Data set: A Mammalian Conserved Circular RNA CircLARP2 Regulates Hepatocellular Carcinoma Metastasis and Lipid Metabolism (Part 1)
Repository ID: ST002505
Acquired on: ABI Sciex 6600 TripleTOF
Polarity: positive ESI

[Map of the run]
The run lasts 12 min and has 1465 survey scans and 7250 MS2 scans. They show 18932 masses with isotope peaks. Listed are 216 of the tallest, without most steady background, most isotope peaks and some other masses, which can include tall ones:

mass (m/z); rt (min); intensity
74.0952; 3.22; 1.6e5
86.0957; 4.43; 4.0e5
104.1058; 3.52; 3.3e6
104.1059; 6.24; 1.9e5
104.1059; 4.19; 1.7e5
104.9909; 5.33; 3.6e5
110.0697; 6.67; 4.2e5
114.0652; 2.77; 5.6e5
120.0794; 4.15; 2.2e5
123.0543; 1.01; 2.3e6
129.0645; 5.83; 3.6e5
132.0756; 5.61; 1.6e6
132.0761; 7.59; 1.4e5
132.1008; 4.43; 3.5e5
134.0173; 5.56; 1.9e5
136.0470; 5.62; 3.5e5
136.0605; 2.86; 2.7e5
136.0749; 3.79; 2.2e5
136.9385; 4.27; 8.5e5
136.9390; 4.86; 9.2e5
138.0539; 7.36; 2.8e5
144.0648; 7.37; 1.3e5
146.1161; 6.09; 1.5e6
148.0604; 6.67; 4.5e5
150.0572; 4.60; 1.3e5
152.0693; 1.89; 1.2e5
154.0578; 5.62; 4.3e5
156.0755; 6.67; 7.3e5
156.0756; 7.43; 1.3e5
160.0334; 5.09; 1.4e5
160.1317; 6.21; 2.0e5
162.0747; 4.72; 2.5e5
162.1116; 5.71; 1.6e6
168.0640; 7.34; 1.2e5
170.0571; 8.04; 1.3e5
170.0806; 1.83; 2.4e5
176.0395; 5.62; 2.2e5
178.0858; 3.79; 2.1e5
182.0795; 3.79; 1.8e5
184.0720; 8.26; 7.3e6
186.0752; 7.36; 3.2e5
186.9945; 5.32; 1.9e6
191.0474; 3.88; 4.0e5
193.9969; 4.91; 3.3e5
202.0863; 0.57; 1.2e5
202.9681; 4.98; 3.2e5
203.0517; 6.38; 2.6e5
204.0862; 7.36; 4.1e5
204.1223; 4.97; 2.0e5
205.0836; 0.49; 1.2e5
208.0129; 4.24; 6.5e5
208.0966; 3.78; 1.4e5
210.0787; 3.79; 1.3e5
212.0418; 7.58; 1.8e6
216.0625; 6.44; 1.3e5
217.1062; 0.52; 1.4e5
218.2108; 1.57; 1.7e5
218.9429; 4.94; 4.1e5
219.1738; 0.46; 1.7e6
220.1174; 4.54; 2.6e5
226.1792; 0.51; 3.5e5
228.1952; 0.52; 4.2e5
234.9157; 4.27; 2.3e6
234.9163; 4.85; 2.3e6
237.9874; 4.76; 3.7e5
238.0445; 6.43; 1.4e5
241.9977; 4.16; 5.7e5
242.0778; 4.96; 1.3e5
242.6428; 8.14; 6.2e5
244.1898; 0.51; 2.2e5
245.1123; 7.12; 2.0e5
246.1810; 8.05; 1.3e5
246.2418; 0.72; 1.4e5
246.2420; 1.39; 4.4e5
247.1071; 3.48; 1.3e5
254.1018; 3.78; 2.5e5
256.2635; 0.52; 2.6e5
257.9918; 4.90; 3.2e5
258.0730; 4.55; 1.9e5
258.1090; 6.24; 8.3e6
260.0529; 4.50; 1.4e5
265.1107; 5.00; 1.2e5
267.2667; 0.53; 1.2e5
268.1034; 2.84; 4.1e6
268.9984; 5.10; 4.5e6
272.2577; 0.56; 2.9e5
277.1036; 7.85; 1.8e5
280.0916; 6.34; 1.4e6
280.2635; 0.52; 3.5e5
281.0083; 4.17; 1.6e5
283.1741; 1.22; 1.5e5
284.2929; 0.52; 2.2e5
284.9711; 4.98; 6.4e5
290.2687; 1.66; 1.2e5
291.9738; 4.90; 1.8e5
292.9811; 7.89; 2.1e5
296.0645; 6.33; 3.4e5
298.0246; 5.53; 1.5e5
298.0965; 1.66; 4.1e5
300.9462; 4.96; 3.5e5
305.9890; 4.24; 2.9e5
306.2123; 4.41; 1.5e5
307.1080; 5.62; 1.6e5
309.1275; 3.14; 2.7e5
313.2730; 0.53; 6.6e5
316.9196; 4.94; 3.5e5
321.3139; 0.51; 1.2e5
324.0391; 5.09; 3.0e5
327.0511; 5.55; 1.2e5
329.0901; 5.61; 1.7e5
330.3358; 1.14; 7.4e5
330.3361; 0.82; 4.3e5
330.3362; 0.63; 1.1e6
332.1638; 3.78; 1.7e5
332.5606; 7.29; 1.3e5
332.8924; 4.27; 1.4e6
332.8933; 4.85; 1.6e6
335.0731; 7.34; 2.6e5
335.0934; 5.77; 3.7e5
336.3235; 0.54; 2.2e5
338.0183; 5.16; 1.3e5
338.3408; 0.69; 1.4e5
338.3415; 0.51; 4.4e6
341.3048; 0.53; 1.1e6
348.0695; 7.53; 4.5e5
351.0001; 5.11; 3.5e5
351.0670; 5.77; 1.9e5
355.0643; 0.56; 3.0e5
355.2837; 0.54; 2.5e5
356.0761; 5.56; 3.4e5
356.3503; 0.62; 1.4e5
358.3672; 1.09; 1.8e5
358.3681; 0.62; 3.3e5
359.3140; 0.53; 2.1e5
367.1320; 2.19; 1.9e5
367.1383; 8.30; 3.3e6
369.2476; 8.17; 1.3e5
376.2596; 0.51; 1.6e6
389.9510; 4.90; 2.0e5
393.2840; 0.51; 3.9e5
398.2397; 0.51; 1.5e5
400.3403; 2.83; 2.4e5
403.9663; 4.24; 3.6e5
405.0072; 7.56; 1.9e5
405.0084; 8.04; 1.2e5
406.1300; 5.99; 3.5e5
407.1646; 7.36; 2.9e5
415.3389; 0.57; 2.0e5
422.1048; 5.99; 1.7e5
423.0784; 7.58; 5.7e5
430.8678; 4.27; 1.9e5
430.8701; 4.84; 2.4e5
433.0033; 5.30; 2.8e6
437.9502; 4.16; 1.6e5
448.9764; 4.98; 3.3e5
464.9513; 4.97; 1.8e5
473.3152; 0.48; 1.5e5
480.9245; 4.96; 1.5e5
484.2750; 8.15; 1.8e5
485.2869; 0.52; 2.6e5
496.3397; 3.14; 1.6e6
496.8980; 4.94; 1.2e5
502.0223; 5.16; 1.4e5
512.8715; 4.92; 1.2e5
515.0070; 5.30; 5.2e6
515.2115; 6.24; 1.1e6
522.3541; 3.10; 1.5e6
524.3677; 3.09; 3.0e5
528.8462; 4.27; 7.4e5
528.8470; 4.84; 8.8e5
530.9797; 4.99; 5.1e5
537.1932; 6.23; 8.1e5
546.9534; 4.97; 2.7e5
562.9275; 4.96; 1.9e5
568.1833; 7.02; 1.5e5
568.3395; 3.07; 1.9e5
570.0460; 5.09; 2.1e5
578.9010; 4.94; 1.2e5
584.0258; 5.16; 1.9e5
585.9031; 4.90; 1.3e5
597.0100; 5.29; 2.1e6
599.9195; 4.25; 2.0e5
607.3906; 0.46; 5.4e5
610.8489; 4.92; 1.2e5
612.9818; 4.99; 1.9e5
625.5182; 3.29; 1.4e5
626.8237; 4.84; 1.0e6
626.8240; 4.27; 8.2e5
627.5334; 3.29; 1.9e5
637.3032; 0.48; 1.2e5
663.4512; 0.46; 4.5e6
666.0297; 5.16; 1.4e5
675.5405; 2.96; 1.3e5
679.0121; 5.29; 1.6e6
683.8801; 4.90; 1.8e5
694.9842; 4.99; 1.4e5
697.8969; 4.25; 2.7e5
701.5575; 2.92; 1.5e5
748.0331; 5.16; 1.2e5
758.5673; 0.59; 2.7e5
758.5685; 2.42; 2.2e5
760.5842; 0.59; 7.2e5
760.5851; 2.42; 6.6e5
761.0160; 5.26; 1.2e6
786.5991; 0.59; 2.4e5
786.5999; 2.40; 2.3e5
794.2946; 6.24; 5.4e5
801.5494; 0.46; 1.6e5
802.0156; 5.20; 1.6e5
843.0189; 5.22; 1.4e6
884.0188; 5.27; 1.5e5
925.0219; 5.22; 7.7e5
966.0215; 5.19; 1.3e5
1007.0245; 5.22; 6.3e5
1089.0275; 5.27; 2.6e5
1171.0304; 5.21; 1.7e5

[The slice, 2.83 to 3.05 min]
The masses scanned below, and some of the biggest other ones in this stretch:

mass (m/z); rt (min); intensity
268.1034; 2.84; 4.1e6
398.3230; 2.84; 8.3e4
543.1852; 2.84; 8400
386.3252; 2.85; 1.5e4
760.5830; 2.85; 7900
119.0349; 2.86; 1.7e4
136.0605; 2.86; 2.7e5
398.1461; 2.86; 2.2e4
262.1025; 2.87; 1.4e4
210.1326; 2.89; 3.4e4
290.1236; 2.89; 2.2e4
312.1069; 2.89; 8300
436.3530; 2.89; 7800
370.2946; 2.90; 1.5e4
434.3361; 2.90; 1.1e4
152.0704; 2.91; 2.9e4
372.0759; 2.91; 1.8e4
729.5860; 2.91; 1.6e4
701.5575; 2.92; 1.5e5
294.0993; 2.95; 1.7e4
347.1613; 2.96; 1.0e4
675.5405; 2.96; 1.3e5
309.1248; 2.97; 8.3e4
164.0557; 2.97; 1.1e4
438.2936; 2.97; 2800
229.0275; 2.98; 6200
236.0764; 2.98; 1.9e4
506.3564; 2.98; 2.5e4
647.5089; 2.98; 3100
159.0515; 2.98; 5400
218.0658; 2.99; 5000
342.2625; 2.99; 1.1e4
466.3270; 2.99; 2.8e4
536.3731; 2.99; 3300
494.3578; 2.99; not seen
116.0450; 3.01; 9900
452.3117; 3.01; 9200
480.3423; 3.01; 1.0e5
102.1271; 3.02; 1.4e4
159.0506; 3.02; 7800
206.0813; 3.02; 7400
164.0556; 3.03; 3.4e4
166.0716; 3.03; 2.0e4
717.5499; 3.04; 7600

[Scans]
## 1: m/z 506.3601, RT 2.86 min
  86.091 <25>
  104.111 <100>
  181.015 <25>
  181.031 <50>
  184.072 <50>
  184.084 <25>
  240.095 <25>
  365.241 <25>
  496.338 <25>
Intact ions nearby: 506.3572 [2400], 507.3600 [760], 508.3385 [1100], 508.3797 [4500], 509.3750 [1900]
Composition C26H53NO6P+; not identified further. This scan alone may not settle the call.

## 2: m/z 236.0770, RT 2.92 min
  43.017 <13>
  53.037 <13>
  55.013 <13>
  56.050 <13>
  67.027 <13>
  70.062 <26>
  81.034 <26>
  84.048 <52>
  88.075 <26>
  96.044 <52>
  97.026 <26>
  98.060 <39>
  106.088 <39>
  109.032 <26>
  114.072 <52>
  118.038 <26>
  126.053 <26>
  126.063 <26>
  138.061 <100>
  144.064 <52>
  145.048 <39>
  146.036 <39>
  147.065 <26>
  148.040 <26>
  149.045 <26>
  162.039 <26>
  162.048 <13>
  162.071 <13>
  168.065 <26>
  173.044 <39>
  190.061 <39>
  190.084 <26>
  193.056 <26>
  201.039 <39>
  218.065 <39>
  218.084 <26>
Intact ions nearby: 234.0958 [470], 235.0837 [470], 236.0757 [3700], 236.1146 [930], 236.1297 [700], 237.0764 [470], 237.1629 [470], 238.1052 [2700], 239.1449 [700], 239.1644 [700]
Tentative composition C9H10N5O3+. This scan alone may not settle the call.

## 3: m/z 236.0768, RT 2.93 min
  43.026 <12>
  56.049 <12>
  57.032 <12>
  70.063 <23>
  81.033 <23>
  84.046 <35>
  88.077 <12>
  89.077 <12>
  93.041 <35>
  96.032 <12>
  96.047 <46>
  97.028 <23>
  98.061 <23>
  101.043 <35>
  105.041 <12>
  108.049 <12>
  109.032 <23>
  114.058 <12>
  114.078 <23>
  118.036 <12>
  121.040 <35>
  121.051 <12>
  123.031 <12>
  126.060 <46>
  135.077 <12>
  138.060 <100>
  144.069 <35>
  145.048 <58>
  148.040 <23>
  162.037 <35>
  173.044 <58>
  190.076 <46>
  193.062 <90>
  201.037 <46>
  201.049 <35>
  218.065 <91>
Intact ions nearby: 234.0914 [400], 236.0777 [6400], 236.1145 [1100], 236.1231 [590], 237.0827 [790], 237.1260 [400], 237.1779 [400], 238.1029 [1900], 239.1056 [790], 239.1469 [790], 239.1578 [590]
Tentative composition C9H10N5O3+. This scan alone may not settle the call.

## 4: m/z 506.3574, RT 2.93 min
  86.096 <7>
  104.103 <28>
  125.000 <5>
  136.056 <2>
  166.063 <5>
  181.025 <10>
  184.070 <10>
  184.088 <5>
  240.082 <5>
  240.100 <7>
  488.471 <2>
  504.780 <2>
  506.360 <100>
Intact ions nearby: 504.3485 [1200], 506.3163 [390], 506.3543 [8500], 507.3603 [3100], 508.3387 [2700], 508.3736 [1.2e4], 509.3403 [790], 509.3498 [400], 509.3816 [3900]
Composition C26H53NO6P+; not identified further.

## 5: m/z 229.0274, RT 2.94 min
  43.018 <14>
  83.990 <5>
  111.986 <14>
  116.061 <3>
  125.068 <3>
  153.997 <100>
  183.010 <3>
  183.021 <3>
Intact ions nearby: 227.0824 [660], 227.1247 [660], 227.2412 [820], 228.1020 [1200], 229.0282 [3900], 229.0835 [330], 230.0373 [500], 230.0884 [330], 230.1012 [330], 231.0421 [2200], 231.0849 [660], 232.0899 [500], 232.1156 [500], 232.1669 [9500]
C8H9N2O4S+; most likely C8H8N2O4S as [M+H]+. No structure assigned.

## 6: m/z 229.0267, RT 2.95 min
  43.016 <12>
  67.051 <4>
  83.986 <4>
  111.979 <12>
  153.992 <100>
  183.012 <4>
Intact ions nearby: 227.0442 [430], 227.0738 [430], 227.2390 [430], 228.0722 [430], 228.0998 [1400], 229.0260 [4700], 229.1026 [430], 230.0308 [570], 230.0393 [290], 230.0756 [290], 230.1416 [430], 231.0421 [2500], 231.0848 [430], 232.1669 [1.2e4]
Composition C8H9N2O4S+; not identified further. This scan alone may not settle the call. Some main peaks are unassigned, so the spectrum may be mixed.

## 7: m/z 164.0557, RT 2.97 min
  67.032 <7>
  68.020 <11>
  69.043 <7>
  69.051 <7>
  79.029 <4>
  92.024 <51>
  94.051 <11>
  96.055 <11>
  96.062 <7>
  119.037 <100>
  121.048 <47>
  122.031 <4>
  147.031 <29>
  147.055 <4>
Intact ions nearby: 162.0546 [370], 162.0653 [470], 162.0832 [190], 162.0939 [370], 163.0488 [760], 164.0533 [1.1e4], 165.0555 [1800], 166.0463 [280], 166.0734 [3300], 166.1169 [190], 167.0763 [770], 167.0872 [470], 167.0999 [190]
Tentative composition C6H6N5O+. This scan alone may not settle the call. Some main peaks are unassigned, so the spectrum may be mixed.

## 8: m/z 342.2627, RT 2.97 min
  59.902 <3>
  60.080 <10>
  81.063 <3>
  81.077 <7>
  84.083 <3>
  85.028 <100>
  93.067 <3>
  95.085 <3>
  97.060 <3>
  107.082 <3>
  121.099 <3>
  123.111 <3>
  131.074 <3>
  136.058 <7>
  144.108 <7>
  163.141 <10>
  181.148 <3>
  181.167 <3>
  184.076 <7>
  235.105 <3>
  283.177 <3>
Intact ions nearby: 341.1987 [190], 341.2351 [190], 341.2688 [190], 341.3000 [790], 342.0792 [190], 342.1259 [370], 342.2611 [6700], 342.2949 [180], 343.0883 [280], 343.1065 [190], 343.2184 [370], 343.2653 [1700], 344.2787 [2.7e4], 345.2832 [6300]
Tentative composition C19H36NO4+.
Peak formulas, by exact mass: 85.028: C4H5O2+; 60.080: C3H10N+

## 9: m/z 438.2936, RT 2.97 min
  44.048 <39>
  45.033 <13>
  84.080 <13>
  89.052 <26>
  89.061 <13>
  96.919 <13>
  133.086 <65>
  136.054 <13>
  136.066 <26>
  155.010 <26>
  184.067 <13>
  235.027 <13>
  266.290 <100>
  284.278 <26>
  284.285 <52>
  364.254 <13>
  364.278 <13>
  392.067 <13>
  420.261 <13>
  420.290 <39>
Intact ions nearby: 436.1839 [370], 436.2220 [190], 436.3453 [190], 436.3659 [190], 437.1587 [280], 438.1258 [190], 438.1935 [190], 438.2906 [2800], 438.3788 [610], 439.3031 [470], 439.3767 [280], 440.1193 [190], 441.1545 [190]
Tentative composition C21H45NO6P+. This scan alone may not settle the call.

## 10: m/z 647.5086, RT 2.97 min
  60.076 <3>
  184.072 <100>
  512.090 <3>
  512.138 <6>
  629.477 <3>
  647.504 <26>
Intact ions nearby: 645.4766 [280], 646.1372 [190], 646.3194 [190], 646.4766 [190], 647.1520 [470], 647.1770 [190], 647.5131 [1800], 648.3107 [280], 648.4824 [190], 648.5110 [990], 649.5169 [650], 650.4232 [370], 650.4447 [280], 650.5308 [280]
[M+H]+ of SM 30:1;O2, C35H71N2O6P (rule-based lipid annotation).
Peak formulas, by exact mass: 647.504: C35H72N2O6P+ (precursor); 184.072: C5H15NO4P+

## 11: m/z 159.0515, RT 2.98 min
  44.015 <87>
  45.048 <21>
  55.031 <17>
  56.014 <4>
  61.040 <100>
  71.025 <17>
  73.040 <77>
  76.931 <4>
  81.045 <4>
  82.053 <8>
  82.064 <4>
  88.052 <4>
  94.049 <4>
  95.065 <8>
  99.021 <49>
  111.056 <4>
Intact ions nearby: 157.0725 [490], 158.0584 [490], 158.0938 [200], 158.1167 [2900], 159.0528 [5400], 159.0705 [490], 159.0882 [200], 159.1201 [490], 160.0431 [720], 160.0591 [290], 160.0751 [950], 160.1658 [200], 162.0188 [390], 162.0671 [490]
Likely Allantoin, NC(=O)NC1N=C(O)N=C1O (C4H6N4O3, [M+H]+). Class: Azoles.
Possible structures for C4H6N4O3 [M+H]+ (probability): 0.75 Allantoin, NC(=O)NC1N=C(O)N=C1O; 0.06 5-diazenyl-6-hydroxy-1,3-diazinane-2,4-dione, N=NC1C(=O)NC(=O)NC1O; 0.06 (5-hydroxy-2-oxo-1H-imidazol-3-yl)urea, NC(=O)Nn1cc(O)[nH]c1=O; 0.13 other
Peak formulas, by exact mass: 73.040: C2H5N2O+ (C2H2N2O2 lost); 71.025: C2H3N2O+ (C2H4N2O2 lost); 56.014: C2H2NO+

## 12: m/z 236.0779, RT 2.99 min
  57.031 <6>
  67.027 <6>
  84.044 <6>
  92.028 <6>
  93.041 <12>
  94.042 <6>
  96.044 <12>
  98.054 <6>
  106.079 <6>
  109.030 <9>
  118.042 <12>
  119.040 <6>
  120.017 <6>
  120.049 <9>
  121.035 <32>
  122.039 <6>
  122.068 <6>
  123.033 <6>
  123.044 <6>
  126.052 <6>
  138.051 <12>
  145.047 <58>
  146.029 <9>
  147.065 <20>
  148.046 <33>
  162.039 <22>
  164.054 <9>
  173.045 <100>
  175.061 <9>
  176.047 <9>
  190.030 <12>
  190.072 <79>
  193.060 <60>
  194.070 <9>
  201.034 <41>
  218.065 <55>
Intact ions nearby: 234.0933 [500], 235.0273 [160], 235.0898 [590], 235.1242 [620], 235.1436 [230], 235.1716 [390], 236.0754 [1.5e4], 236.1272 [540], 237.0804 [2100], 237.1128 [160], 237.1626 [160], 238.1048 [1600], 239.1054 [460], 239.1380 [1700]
Tentative composition C9H10N5O3+. Class: Pteridines and derivatives.
Peak formulas, by exact mass: 218.065: C9H8N5O2+ (H2O lost); 190.072: C8H8N5O+ (CH2O2 lost); 175.061: C8H7N4O+ (CH3NO2 lost); 173.045: C8H5N4O+ (CH5NO2 lost); 147.065: C7H7N4+ (C2H3NO3 lost); 96.044: C5H6NO+; 84.044: C4H6NO+

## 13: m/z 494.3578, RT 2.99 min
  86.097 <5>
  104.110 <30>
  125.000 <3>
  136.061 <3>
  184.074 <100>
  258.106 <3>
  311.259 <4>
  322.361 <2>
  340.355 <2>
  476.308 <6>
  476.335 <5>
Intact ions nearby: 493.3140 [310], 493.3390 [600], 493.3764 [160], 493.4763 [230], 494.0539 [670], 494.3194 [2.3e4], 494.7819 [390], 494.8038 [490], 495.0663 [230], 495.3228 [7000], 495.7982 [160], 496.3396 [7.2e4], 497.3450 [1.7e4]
Probably LPC O-17:1, C25H52NO6P, as [M+H]+. This scan alone may not settle the call.
Peak formulas, by exact mass: 311.259: C19H35O3+; 86.097: C5H12N+

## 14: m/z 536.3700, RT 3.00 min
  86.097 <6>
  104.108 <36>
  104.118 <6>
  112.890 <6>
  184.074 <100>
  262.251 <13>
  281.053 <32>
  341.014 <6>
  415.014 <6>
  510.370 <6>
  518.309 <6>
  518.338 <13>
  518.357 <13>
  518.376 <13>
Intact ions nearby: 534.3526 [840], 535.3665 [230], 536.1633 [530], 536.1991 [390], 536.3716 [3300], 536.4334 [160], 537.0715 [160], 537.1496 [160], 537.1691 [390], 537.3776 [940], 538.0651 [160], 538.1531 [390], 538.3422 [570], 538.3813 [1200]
Tentatively the lipid LPC 19:1 (C27H54NO7P, [M+H]+).
Peak formulas, by exact mass: 518.357: C27H53NO6P+ (H2O lost); 262.251: C18H32N+; 86.097: C5H12N+

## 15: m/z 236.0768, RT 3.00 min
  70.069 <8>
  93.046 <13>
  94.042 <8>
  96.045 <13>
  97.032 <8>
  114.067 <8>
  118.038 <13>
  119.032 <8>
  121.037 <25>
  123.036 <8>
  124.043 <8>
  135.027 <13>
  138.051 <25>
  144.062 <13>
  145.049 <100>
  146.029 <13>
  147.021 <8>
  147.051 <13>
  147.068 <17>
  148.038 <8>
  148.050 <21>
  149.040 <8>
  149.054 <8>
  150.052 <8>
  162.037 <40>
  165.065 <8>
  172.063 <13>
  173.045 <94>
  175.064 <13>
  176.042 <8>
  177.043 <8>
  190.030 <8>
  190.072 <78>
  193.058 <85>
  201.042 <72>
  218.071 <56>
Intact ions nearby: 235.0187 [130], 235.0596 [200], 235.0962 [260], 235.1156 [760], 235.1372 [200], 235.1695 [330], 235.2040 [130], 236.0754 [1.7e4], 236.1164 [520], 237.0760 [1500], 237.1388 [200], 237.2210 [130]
Tentative composition C9H10N5O3+. This scan alone may not settle the call.
Peak formulas, by exact mass: 190.072: C8H8N5O+ (CH2O2 lost); 173.045: C8H5N4O+ (CH5NO2 lost); 165.065: C8H9N2O2+ (CHN3O lost); 148.050: C7H6N3O+ (C2H4N2O2 lost); 145.049: C7H5N4+ (C2H5NO3 lost); 96.045: C5H6NO+

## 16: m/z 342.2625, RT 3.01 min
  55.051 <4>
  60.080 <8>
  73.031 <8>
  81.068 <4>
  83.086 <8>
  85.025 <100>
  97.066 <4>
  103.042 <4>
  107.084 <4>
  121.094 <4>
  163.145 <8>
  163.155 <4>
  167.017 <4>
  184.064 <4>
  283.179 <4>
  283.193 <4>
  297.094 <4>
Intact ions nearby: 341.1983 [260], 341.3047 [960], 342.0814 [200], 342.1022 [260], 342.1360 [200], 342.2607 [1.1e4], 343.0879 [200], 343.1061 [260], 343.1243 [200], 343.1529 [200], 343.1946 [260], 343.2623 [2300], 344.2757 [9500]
Composition C19H36NO4+; not identified further. This scan alone may not settle the call. Some main peaks are unassigned, so the spectrum may be mixed.

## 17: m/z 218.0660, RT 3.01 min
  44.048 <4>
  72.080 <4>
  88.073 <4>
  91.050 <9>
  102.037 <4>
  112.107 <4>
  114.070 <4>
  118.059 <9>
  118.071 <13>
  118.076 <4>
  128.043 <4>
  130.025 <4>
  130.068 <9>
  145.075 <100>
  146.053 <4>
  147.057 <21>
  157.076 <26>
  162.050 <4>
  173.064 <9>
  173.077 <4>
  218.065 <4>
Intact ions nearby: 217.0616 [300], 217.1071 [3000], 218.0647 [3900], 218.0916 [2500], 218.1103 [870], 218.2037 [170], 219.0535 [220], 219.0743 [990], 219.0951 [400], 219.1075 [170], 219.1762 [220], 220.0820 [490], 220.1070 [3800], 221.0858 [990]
Appears at about the same time as scan 3, which has this ion among its fragments, so it may be a piece broken off in the ion source. Going by this scan only: Tentative composition C9H8N5O2+. This ion alone may not settle the call. Some main peaks are unassigned, so the spectrum may be mixed.

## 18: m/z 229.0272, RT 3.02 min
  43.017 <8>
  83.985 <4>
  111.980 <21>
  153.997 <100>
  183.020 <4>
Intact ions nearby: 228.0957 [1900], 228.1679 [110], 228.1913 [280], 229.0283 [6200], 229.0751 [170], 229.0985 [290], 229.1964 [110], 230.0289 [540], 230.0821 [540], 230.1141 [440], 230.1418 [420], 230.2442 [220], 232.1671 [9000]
Composition C8H9N2O4S+; not identified further. This scan alone may not settle the call.

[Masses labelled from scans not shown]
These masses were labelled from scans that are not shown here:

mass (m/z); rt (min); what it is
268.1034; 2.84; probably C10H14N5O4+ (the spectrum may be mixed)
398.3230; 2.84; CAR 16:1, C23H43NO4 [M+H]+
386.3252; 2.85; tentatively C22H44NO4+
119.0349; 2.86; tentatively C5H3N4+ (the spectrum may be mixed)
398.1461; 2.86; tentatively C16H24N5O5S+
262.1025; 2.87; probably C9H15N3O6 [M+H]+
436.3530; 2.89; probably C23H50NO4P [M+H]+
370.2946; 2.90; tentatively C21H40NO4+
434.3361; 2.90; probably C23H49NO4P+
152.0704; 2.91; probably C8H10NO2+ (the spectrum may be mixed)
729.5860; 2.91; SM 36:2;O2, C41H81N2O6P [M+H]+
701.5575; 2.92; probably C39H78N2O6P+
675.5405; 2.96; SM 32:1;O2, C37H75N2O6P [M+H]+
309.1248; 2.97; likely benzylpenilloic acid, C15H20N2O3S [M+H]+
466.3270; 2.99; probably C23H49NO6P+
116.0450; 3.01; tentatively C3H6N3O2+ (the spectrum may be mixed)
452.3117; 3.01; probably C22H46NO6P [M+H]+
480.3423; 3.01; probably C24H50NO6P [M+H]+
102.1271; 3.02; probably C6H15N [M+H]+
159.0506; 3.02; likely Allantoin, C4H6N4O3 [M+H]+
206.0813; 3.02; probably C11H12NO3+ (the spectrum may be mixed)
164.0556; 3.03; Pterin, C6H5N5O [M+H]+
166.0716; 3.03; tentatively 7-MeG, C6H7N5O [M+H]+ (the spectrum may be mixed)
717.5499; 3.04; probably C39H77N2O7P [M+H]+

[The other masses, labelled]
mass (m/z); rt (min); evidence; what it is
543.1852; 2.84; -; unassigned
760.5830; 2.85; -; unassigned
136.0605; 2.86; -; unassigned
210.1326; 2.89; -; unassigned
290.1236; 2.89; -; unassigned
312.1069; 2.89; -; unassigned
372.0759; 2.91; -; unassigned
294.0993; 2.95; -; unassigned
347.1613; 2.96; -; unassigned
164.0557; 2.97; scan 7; tentatively C6H6N5O+ (the spectrum may be mixed)
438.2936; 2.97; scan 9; tentatively C21H45NO6P+
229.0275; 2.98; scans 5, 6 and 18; probably C8H8N2O4S [M+H]+
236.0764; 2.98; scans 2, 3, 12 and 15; tentatively C9H10N5O3+
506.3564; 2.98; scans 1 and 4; probably C26H53NO6P+
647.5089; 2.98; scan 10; SM 30:1;O2, C35H71N2O6P [M+H]+
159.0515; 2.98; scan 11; likely Allantoin, C4H6N4O3 [M+H]+
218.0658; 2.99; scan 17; tentatively C9H8N5O2+ (the spectrum may be mixed)
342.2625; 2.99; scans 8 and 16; tentatively C19H36NO4+
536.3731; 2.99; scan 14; tentatively LPC 19:1, C27H54NO7P [M+H]+
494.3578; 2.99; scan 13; likely LPC O-17:1, C25H52NO6P [M+H]+ (not in the survey scan, so doubtful)